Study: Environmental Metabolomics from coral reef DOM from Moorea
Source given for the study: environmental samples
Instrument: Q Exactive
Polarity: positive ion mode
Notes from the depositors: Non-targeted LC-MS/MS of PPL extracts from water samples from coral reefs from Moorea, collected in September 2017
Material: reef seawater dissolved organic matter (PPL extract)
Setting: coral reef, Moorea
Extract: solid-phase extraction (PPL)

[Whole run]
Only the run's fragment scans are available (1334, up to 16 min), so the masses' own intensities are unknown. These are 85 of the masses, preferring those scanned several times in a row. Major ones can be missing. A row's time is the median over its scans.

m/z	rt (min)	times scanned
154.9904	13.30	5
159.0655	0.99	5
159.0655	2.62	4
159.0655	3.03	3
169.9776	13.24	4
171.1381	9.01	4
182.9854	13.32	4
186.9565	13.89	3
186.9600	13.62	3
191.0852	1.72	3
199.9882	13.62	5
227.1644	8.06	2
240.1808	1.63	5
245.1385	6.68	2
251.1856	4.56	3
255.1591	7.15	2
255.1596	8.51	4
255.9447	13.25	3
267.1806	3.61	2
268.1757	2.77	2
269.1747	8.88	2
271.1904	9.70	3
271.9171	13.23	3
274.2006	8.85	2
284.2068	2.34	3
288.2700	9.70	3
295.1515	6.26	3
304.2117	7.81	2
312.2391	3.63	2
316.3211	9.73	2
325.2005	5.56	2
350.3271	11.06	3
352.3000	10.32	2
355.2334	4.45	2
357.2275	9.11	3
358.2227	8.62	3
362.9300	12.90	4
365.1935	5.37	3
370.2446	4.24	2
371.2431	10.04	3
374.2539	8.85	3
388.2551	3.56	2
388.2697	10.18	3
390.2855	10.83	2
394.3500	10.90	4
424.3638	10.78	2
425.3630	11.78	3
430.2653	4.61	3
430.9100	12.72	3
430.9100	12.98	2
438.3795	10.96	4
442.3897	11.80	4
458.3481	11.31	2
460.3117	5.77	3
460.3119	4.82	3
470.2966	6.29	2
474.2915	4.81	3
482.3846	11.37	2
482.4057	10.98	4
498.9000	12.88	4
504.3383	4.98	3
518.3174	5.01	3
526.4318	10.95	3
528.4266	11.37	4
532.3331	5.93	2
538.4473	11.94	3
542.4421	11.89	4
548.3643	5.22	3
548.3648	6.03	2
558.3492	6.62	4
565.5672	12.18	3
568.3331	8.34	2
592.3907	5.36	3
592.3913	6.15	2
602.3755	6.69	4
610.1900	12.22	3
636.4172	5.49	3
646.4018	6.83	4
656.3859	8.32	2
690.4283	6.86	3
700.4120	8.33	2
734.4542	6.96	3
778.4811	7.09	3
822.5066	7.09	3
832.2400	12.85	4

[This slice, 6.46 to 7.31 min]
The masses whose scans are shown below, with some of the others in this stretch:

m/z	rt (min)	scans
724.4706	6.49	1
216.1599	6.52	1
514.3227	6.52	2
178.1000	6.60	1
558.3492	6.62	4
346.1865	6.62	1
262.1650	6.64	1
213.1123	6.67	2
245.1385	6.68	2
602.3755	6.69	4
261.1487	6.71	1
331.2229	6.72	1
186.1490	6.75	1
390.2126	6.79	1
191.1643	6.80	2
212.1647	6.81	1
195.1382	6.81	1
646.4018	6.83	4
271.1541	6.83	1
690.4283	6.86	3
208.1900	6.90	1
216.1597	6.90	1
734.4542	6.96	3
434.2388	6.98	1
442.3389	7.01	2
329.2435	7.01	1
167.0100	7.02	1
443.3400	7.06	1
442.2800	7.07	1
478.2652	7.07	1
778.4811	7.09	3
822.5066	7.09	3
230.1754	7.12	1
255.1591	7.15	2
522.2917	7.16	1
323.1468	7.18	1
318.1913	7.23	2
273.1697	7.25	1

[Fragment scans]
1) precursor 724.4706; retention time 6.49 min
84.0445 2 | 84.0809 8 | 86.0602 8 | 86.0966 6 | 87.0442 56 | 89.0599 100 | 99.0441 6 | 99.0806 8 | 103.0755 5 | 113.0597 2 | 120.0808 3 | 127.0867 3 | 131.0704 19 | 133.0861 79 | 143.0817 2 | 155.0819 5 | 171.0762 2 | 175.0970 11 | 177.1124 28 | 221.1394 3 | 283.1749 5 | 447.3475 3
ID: Tentative composition C32H70NO16+. Estimated probability 0.59.
Structure candidates for C32H66O16 [M+NH4]+, most likely first: OCCOCCOCCOCCOCCOCCOCCOCCCCOCCOCCOCCOCCOCCOCCOCCO (in silico) 0.11; CCOCCOCCOCCOCCOCCOCCOCCOCCOCCOCCOCCOCCOCCOCCOCCO 0.04; none of these 0.85
Annotated peaks: 87.0442: C4H7O2+; 89.0599: C4H9O2+; 99.0441: C5H7O2+; 99.0806: C6H11O+; 103.0755: C5H11O2+; 131.0704: C6H11O3+; 133.0861: C6H13O3+; 175.0970: C8H15O4+; 177.1124: C8H17O4+; 283.1749: C12H27O7+

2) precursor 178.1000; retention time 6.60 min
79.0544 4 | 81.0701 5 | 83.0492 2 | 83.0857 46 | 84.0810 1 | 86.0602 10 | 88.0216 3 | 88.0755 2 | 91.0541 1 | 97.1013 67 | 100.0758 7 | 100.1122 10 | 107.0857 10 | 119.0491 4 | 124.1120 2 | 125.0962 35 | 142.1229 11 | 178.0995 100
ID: [M+H]+ of C8H16ClNO; best candidate, uncertain: 8-chlorooctanamide, NC(=O)CCCCCCCCl. Estimated probability 0.64. Likely class: Fatty Acyls.
Structure candidates for C8H16ClNO [M+H]+, most likely first: 8-chlorooctanamide, NC(=O)CCCCCCCCl 0.64; none of these 0.36
Annotated peaks: 79.0544: C6H7+; 81.0701: C6H9+; 83.0857: C6H11+; 86.0602: C4H8NO+; 97.1013: C7H13+; 100.0758: C5H10NO+; 100.1122: C6H14N+; 142.1229: C8H16NO+; 178.0995: C8H17ClNO+ (precursor)

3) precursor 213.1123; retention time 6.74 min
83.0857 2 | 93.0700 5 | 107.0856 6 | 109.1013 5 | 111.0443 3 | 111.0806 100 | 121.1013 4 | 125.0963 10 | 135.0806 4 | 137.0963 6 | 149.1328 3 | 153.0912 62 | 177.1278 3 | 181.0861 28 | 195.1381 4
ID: Likely formula C11H16O4 ([M+H]+, ion C11H17O4+). Estimated probability 0.87.
Annotated peaks: 93.0700: C7H9+; 107.0856: C8H11+; 109.1013: C8H13+; 111.0806: C7H11O+; 121.1013: C9H13+; 125.0963: C8H13O+; 137.0963: C9H13O+; 153.0912: C9H13O2+; 181.0861: C10H13O3+

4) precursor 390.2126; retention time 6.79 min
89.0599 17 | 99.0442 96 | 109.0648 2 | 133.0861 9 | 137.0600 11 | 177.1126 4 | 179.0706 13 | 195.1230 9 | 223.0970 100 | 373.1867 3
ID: Tentative composition C18H32NO8+. This ion alone may not settle the call. Estimated probability 0.90.
Annotated peaks: 89.0599: C4H9O2+; 99.0442: C5H7O2+; 133.0861: C6H13O3+; 137.0600: C8H9O2+; 179.0706: C10H11O3+; 195.1230: C8H19O5+

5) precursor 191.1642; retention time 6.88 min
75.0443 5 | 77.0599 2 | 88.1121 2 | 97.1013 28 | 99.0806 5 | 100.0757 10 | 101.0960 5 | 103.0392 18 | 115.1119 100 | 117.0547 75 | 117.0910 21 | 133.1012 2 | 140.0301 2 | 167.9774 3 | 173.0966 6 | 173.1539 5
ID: Tentative composition C10H23O3+. Estimated probability 0.69.
Annotated peaks: 75.0443: C3H7O2+; 97.1013: C7H13+; 99.0806: C6H11O+; 101.0960: C6H13O+; 115.1119: C7H15O+; 117.0910: C6H13O2+; 173.1539: C10H21O2+

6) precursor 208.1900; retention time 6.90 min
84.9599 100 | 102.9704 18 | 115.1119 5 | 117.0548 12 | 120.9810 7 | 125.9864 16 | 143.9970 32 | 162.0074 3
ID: Tentative composition C10H26NO3+. A better scan would help confirm this. Some main peaks are unassigned, so the spectrum may be mixed.

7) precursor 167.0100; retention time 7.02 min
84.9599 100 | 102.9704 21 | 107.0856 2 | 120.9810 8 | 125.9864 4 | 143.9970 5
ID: Likely calcium adduct ion: CaC3H8N2O2Na+. Estimated probability 0.86.

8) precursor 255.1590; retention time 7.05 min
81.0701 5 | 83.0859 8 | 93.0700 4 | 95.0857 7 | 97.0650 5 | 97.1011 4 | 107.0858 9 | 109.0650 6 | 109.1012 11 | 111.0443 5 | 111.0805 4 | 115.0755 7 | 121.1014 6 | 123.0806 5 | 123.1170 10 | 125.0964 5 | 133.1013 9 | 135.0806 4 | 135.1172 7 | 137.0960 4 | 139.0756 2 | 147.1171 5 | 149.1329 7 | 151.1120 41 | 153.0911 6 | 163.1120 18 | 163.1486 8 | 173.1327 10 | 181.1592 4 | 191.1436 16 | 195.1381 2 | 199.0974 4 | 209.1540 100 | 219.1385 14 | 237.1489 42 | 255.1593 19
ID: Level 3: related to the [M+H]+ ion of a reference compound, CC(C(=O)O)=C1CCC2(C)CCC(O)C(C)C2C1=O, with -C (-12.0000 Da). So [M+H]+ of C14H22O4. Treat the relationship as a lead only.
Annotated peaks: 81.0701: C6H9+; 83.0859: C6H11+; 93.0700: C7H9+; 95.0857: C7H11+; 97.0650: C6H9O+; 97.1011: C7H13+; 107.0858: C8H11+; 109.0650: C7H9O+; 109.1012: C8H13+; 111.0805: C7H11O+; 121.1014: C9H13+; 123.0806: C8H11O+; 123.1170: C9H15+; 125.0964: C8H13O+; 133.1013: C10H13+; 135.0806: C9H11O+; 135.1172: C10H15+; 137.0960: C9H13O+; 147.1171: C11H15+; 149.1329: C11H17+; 163.1120: C11H15O+; 163.1486: C12H19+; 173.1327: C13H17+; 181.1592: C12H21O+; 191.1436: C13H19O+; 195.1381: C12H19O2+; 209.1540: C13H21O2+; 219.1385: C14H19O2+; 237.1489: C14H21O3+; 255.1593: C14H23O4+ (precursor)

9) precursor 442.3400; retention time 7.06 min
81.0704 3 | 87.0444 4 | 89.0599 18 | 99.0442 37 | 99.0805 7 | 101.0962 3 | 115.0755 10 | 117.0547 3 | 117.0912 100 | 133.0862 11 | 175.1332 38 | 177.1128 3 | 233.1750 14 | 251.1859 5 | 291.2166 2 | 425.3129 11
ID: Likely PPG (7), CC(O)COC(C)COC(C)COC(C)COC(C)COC(C)COC(C)CO (C21H44O8, [M+NH4]+). Estimated probability 0.73.
Structure candidates for C21H44O8 [M+NH4]+, most likely first: PPG (7), CC(O)COC(C)COC(C)COC(C)COC(C)COC(C)COC(C)CO 0.73; CC(O)COCC(C)OCC(C)OCC(C)OCC(C)OCC(C)OCC(C)O 0.04; none of these 0.23
Annotated peaks: 89.0599: C4H9O2+ (piece *COC(C)CO); 99.0442: C5H7O2+; 99.0805: C6H11O+; 115.0755: C6H11O2+; 117.0912: C6H13O2+; 133.0862: C6H13O3+; 175.1332: C9H19O3+; 233.1750: C12H25O4+; 251.1859: C12H27O5+; 425.3129: C21H45O8+

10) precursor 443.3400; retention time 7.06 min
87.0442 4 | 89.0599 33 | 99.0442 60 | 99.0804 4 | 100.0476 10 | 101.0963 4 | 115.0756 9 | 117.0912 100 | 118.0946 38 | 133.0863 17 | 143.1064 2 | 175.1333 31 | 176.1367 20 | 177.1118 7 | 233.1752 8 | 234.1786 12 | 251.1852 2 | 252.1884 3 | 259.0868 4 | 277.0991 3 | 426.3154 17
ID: Tentative composition C21H48NO8+. What was isolated is the M+1 isotope of that ion. Estimated probability 0.70.

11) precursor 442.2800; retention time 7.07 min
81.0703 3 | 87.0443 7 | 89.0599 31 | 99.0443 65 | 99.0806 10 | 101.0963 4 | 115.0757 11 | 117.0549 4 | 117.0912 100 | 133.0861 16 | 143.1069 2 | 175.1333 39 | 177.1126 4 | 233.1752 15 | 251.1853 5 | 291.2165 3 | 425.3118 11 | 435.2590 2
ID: Formula candidates: C23H40NO7+, score 0.78. Assuming C23H40NO7+: assigned product ions: 251.1853 C12H27O5+, 233.1752 C12H25O4+, 177.1126 C8H17O4+, 175.1333 C9H19O3+, 133.0861 C6H13O3+, 117.0912 C6H13O2+, 117.0549 C5H9O3+, 115.0757 C6H11O2+, 99.0806 C6H11O+, 99.0443 C5H7O2+, 89.0599 C4H9O2+, 87.0443 C4H7O2+.

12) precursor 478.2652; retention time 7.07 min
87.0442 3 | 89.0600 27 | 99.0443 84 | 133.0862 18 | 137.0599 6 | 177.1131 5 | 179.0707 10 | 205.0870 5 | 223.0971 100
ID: Likely formula C22H36O10 ([M+NH4]+, ion C22H40NO10+). Estimated probability 0.98.
Annotated peaks: 89.0600: C4H9O2+; 99.0443: C5H7O2+; 133.0862: C6H13O3+; 137.0599: C8H9O2+; 177.1131: C8H17O4+; 179.0707: C10H11O3+; 205.0870: C12H13O3+; 223.0971: C12H15O4+

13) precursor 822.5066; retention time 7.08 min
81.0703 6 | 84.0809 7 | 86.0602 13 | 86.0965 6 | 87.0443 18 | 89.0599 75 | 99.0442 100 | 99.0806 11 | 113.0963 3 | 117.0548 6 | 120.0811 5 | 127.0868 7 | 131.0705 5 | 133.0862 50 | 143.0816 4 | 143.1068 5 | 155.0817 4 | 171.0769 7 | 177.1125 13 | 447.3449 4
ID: Tentative composition C37H76NO18+. Estimated probability 0.59.
Annotated peaks: 81.0703: C6H9+; 87.0443: C4H7O2+; 89.0599: C4H9O2+; 99.0442: C5H7O2+; 99.0806: C6H11O+; 117.0548: C5H9O3+; 131.0705: C6H11O3+; 133.0862: C6H13O3+; 143.1068: C8H15O2+; 177.1125: C8H17O4+

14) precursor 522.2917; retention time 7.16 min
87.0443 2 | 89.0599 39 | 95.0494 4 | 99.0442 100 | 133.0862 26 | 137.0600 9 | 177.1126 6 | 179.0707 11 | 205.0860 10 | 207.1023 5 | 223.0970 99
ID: Tentative composition C22H45NNaO11+. This ion alone may not settle the call. Estimated probability 0.63.
Annotated peaks: 89.0599: C4H9O2+; 99.0442: C5H7O2+; 133.0862: C6H13O3+; 137.0600: C8H9O2+; 177.1126: C8H17O4+; 179.0707: C10H11O3+; 205.0860: C12H13O3+; 207.1023: C12H15O3+; 223.0970: C12H15O4+

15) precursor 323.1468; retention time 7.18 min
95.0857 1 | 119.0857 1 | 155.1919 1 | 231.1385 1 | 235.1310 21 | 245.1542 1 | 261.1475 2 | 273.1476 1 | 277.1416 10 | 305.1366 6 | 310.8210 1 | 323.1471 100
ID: Likely formula C15H24O6 ([M+Na]+, ion C15H24NaO6+). Estimated probability 0.97.
Annotated peaks: 235.1310: C12H20NaO3+; 261.1475: C14H22NaO3+; 277.1416: C14H22NaO4+; 305.1366: C15H22NaO5+; 323.1471: C15H24NaO6+ (precursor)

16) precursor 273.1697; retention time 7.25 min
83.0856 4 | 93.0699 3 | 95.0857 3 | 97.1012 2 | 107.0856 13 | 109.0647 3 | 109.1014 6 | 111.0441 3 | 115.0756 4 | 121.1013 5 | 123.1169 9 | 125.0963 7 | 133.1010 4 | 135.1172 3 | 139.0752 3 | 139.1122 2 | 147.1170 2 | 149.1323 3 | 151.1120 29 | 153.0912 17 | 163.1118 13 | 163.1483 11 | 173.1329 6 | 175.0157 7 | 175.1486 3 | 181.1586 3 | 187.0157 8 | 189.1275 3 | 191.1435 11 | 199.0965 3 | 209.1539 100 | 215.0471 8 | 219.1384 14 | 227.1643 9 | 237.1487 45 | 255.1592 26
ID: Likely formula C14H24O5 ([M+H]+, ion C14H25O5+). Estimated probability 0.88.
Annotated peaks: 107.0856: C8H11+; 109.1014: C8H13+; 115.0756: C6H11O2+; 121.1013: C9H13+; 123.1169: C9H15+; 125.0963: C8H13O+; 151.1120: C10H15O+; 153.0912: C9H13O2+; 163.1118: C11H15O+; 163.1483: C12H19+; 173.1329: C13H17+; 191.1435: C13H19O+; 209.1539: C13H21O2+; 219.1384: C14H19O2+; 227.1643: C13H23O3+; 237.1487: C14H21O3+; 255.1592: C14H23O4+

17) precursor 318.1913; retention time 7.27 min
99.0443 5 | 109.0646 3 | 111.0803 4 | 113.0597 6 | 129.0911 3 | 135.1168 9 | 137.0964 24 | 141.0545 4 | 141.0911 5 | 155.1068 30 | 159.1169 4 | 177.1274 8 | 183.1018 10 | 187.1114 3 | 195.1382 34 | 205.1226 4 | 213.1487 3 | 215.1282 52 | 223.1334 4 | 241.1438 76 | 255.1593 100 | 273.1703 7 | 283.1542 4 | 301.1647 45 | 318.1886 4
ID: Elutes with scan 15, and together they fit one molecule, C15H24O6, as [M+Na]+ there and [M+NH4]+ here. The ion is then C15H28NO6+.
Annotated peaks: 99.0443: C5H7O2+; 111.0803: C7H11O+; 113.0597: C6H9O2+; 135.1168: C10H15+; 137.0964: C9H13O+; 141.0911: C8H13O2+; 155.1068: C9H15O2+; 177.1274: C12H17O+; 183.1018: C10H15O3+; 195.1382: C12H19O2+; 205.1226: C13H17O2+; 215.1282: C11H19O4+; 223.1334: C13H19O3+; 241.1438: C13H21O4+; 255.1593: C14H23O4+; 273.1703: C14H25O5+; 283.1542: C15H23O5+; 301.1647: C15H25O6+; 318.1886: C15H28NO6+ (precursor)

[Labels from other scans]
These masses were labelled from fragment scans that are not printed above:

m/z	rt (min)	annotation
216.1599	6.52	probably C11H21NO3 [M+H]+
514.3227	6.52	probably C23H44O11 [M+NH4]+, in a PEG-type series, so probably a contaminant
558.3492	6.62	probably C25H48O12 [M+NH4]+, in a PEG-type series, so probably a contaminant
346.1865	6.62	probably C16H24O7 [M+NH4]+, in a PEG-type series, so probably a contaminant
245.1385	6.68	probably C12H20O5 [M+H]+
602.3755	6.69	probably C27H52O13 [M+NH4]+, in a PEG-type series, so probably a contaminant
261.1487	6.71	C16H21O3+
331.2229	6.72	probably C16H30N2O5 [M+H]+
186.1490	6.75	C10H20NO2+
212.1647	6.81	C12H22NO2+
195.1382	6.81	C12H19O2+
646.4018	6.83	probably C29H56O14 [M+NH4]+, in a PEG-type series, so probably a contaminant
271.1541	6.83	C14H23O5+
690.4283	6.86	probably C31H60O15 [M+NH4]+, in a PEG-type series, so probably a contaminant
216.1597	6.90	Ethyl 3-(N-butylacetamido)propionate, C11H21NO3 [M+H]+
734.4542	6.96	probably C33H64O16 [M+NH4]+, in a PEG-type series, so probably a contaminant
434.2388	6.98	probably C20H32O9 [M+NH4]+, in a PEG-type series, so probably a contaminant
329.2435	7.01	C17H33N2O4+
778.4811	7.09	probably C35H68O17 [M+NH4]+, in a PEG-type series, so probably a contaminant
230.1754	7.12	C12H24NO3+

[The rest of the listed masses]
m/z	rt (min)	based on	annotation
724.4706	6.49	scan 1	tentatively C32H70NO16+
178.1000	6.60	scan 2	tentatively 8-chlorooctanamide, C8H16ClNO [M+H]+
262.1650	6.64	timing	probably [M+NH4]+ of the molecule that gives 245.1385 (C12H20O5)
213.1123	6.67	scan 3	probably C11H16O4 [M+H]+
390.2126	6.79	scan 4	tentatively C18H32NO8+, in a PEG-type series, so probably a contaminant
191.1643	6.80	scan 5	tentatively C10H23O3+
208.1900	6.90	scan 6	tentatively C10H26NO3+ (the spectrum may be mixed)
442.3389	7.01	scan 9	likely PPG (7), C21H44O8 [M+NH4]+, usually a lab contaminant
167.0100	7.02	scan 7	probably a calcium adduct ion
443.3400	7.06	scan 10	perhaps an isotope peak of C21H48NO8+
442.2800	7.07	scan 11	unknown
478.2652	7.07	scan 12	probably C22H36O10 [M+NH4]+, in a PEG-type series, so probably a contaminant
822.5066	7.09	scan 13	tentatively C37H76NO18+, in a PEG-type series, so probably a contaminant
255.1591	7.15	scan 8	probably C14H22O4 [M+H]+
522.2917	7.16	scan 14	tentatively C22H45NNaO11+, in a PEG-type series, so probably a contaminant
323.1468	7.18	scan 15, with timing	probably [M+Na]+ of the molecule that gives 318.1913 (C15H24O6)
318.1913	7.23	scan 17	probably C15H24O6 [M+NH4]+
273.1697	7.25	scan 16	probably C14H24O5 [M+H]+

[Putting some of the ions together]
- At 6.68 min, 2 masses probably come from one molecule, C12H20O5: 245.1385 [M+H]+ and 262.1650 [M+NH4]+.
- At 7.23 min, 2 masses probably come from one molecule, C15H24O6: 318.1913 [M+NH4]+ and 323.1468 [M+Na]+.